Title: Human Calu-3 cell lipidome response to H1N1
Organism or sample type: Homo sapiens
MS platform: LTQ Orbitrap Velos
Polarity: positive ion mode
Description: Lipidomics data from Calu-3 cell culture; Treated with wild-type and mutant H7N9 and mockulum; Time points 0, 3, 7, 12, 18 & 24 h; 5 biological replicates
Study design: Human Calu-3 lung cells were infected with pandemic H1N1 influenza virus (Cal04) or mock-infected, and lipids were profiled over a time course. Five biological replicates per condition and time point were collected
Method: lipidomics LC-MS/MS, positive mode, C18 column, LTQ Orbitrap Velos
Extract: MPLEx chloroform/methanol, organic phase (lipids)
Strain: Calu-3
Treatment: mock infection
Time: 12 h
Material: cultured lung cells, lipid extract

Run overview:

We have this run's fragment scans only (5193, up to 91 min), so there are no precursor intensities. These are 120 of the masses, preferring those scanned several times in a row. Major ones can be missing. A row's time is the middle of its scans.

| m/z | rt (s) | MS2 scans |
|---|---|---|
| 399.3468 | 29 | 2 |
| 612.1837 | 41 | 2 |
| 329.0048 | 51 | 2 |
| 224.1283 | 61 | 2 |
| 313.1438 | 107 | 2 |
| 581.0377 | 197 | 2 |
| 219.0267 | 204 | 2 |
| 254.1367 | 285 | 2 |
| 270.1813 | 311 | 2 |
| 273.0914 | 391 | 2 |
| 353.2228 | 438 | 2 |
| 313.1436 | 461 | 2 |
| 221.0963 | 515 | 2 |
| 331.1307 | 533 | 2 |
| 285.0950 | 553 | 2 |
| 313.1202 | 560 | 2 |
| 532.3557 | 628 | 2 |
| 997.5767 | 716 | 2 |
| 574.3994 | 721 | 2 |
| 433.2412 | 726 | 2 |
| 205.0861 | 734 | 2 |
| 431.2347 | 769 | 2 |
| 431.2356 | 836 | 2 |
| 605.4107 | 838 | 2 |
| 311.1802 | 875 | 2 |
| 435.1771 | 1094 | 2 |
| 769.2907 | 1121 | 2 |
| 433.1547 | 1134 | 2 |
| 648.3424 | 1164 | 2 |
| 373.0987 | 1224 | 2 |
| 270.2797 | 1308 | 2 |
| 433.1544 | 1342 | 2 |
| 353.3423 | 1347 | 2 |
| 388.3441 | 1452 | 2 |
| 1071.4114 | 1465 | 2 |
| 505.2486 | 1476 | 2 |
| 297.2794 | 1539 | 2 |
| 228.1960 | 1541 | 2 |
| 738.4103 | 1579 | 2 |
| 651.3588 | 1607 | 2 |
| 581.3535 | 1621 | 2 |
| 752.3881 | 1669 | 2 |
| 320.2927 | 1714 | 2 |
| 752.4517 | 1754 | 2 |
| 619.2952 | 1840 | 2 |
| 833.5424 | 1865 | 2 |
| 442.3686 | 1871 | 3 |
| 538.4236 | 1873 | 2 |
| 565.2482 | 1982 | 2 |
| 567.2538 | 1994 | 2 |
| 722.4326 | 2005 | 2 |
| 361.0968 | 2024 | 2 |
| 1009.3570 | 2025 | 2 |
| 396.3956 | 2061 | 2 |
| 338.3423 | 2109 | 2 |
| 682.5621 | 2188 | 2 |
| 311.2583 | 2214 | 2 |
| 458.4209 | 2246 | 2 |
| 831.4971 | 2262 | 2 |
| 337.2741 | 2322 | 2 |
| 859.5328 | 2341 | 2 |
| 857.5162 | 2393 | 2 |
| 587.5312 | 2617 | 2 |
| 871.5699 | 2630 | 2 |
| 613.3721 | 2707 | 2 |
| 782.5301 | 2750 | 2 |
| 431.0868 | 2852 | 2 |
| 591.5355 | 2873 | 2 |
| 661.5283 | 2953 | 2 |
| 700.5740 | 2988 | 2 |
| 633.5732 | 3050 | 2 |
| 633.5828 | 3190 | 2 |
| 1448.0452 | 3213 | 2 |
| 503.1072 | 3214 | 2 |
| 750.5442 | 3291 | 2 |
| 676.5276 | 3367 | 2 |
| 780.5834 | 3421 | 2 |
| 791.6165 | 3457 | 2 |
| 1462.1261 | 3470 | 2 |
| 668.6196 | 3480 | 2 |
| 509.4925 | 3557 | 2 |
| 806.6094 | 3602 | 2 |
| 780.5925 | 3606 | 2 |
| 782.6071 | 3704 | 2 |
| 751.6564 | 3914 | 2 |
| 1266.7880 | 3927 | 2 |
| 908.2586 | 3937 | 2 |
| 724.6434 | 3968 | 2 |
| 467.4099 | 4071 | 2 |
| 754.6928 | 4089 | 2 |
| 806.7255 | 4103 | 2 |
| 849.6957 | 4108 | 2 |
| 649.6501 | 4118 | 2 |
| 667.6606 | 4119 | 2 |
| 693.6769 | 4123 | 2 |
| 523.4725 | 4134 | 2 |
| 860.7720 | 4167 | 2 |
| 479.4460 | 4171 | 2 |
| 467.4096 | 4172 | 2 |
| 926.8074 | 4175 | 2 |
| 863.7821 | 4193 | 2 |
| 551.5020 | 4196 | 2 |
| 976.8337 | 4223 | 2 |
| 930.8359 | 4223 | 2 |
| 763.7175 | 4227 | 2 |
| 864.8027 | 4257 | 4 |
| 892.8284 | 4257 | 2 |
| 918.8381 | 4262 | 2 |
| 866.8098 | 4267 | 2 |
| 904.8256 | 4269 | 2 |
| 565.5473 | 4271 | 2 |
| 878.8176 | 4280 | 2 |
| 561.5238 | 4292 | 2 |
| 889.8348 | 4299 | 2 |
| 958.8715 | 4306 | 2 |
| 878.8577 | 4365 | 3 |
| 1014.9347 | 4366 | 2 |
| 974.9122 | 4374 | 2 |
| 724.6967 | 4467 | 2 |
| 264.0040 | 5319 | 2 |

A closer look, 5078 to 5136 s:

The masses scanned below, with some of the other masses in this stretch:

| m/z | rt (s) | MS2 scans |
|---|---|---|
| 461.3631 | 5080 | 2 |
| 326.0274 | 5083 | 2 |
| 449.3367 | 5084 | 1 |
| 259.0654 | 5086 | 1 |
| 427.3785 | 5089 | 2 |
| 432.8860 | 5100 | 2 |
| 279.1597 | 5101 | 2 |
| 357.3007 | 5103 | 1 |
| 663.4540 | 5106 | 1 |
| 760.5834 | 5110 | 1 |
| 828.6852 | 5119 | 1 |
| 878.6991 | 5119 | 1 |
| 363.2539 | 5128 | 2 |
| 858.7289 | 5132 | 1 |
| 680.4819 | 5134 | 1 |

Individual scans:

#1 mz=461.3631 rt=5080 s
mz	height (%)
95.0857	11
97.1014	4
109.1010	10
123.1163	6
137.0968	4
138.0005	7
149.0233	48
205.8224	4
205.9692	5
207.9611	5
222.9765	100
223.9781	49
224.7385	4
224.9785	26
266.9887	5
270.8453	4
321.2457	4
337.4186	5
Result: Small ions: 123.1163 C9H15+, 109.1010 C8H13+, 95.0857 C7H11+.

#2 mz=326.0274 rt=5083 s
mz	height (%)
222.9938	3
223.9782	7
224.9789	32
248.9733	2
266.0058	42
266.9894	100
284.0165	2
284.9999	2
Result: Likely inorganic or metal-containing ion. A better scan would help confirm this. Estimated probability 0.78.

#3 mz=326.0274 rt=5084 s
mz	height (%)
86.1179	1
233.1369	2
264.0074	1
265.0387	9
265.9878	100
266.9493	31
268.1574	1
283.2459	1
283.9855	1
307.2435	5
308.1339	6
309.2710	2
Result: Likely inorganic or metal-containing ion. Estimated probability 0.80.

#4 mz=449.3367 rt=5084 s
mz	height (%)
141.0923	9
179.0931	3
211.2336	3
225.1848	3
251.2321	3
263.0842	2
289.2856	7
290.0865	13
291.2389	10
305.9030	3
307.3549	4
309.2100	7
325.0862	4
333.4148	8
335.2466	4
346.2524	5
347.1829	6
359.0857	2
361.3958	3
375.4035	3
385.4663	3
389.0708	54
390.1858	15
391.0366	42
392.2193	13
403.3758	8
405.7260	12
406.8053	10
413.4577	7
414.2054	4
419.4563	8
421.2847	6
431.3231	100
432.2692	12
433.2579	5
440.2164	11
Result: Best ion formula, uncertain: C26H45N2O4+. A better scan would help confirm this.

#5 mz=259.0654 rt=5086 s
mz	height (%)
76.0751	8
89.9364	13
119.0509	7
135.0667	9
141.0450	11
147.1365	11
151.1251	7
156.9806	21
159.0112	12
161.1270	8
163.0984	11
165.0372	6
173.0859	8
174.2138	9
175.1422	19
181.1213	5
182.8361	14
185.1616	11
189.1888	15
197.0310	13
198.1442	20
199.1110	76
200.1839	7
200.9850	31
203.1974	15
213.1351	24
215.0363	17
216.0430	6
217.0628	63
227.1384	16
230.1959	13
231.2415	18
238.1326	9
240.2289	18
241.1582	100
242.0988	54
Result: Small ions: 141.0450 C9H5N2+, 135.0667 C6H7N4+.

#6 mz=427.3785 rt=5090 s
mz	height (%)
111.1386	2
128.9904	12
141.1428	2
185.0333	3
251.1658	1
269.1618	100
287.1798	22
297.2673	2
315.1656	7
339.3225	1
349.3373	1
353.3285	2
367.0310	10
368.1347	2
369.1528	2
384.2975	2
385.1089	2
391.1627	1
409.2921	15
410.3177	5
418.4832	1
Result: The ion is C26H51O4+. A better scan would help confirm this. Much of the strong signal is not assigned to this ion.

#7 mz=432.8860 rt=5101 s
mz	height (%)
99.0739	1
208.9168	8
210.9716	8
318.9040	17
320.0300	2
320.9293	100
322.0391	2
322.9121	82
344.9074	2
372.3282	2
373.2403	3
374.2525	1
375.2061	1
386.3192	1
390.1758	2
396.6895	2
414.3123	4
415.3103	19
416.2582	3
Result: Likely inorganic or metal-containing ion. Estimated probability 0.80.

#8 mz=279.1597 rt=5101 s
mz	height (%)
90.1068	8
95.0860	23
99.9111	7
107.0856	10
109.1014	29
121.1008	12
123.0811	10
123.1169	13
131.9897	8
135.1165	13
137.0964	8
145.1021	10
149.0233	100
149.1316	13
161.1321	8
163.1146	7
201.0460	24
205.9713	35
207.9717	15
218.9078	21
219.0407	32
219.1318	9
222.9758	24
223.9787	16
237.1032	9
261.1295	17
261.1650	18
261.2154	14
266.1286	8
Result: Likely formula C16H22O4 ([M+H]+, ion C16H23O4+).

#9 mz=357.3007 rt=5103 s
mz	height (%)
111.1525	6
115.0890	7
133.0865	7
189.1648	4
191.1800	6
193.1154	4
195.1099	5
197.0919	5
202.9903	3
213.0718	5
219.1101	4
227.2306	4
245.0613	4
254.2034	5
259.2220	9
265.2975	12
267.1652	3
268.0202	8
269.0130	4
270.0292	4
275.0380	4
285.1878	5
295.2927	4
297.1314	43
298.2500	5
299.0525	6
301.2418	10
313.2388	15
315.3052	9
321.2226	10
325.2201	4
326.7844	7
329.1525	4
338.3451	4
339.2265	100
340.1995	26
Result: Best ion formula, uncertain: C21H41O4+. A better scan would help confirm this.

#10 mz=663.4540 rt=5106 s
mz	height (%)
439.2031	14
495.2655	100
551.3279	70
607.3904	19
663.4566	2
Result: [M+H]+ of C42H63O4P, probably Tris(2,4-di-tert-butylphenyl)phosphate, CC(C)(C)c1ccc(OP(=O)(Oc2ccc(C(C)(C)C)cc2C(C)(C)C)Oc2ccc(C(C)(C)C)cc2C(C)(C)C)c(C(C)(C)C)c1. Estimated probability 0.80. Likely class: Organic phosphoric acids and derivatives.
Chance of each structure for C42H63O4P [M+H]+:
- Tris(2,4-di-tert-butylphenyl)phosphate, CC(C)(C)c1ccc(OP(=O)(Oc2ccc(C(C)(C)C)cc2C(C)(C)C)Oc2ccc(C(C)(C)C)cc2C(C)(C)C)c(C(C)(C)C)c1, p=80%
- tris(3,5-ditert-butylphenyl) phosphate, CC(C)(C)c1cc(OP(=O)(Oc2cc(C(C)(C)C)cc(C(C)(C)C)c2)Oc2cc(C(C)(C)C)cc(C(C)(C)C)c2)cc(C(C)(C)C)c1, p=4%
- none of these, p=16%
Peak formulas, by exact mass:
- 663.4566: C42H64O4P+ (precursor)
- 607.3904: C38H56O4P+ loss of C4H8
- 551.3279: C34H48O4P+
- 495.2655: C30H40O4P+
- 439.2031: C26H32O4P+

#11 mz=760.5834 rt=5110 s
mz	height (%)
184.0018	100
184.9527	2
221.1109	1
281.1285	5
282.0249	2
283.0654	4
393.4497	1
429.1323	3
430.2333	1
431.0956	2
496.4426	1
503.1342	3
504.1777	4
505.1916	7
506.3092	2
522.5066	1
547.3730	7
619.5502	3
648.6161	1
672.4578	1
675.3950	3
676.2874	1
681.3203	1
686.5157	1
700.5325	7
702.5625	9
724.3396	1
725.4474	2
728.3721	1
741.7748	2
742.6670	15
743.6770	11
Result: Best ion formula, uncertain: C42H83NO8P+. A better scan would help confirm this.

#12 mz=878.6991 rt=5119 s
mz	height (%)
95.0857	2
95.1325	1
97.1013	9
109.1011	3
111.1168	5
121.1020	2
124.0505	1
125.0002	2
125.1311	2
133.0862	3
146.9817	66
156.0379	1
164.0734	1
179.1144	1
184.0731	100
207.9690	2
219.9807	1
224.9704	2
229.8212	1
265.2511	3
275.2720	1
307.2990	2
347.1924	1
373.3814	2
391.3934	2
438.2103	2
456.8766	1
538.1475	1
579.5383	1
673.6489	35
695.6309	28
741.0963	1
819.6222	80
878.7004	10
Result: Precursor loses C3H9N to 819.6222. Small ions: 97.1013 C7H13+.

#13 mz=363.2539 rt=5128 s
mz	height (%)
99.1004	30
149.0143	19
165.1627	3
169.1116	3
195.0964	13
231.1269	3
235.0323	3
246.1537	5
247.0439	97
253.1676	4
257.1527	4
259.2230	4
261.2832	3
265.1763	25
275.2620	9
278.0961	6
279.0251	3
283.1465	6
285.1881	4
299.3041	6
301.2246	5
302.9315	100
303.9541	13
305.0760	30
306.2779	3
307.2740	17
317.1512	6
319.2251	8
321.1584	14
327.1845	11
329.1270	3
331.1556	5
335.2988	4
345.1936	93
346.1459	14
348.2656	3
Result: Best ion formula, uncertain: C22H35O4+. A better scan would help confirm this. Much of the strong signal is not assigned to this ion.

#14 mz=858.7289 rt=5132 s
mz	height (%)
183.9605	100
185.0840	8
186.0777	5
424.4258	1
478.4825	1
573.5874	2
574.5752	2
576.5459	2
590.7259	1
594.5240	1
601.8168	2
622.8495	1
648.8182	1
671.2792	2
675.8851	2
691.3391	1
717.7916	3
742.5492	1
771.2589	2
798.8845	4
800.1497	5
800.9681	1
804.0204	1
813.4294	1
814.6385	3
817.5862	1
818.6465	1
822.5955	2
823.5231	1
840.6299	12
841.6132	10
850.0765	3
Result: Best ion formula, uncertain: C50H101NO7P+. Another ion of the same compound would help confirm this. Much of the strong signal is not assigned to this ion.

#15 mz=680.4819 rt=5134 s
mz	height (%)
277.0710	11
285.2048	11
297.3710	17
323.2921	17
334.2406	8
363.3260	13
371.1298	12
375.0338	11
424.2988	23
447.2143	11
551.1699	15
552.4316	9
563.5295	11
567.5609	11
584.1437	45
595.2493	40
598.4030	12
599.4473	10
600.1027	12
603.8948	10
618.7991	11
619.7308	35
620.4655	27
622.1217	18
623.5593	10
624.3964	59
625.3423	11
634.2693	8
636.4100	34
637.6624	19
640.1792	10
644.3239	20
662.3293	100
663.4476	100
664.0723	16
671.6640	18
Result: Best ion formula, uncertain: C42H67NO4P+. Another ion of the same compound would help confirm this.

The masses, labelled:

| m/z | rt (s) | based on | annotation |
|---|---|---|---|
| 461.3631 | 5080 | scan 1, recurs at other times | not assigned (perhaps background, or a peak's tail) |
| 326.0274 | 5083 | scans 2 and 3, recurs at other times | probably an inorganic or metal-containing ion (perhaps background, or a peak's tail) |
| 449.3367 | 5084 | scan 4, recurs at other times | tentatively C26H45N2O4+ (perhaps background, or a peak's tail) |
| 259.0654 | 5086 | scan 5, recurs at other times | not assigned (perhaps background, or a peak's tail) |
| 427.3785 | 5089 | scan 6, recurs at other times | probably C26H51O4+ (the spectrum may be mixed) (perhaps background, or a peak's tail) |
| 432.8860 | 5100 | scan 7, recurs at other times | probably an inorganic or metal-containing ion (perhaps background, or a peak's tail) |
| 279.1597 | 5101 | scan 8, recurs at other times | probably C16H22O4 [M+H]+ (perhaps background, or a peak's tail) |
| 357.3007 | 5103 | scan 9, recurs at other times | tentatively C21H41O4+ (perhaps background, or a peak's tail) |
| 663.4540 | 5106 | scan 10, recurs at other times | likely Tris(2,4-di-tert-butylphenyl)phosphate, C42H63O4P [M+H]+, usually a lab contaminant (perhaps background, or a peak's tail) |
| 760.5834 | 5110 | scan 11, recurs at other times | tentatively C42H83NO8P+ (perhaps background, or a peak's tail) |
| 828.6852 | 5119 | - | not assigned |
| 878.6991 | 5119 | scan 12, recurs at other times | not assigned (perhaps background, or a peak's tail) |
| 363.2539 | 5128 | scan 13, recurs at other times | tentatively C22H35O4+ (the spectrum may be mixed) (perhaps background, or a peak's tail) |
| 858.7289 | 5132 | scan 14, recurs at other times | tentatively C50H101NO7P+ (the spectrum may be mixed) (perhaps background, or a peak's tail) |
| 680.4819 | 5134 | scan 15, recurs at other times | tentatively C42H67NO4P+ (perhaps background, or a peak's tail) |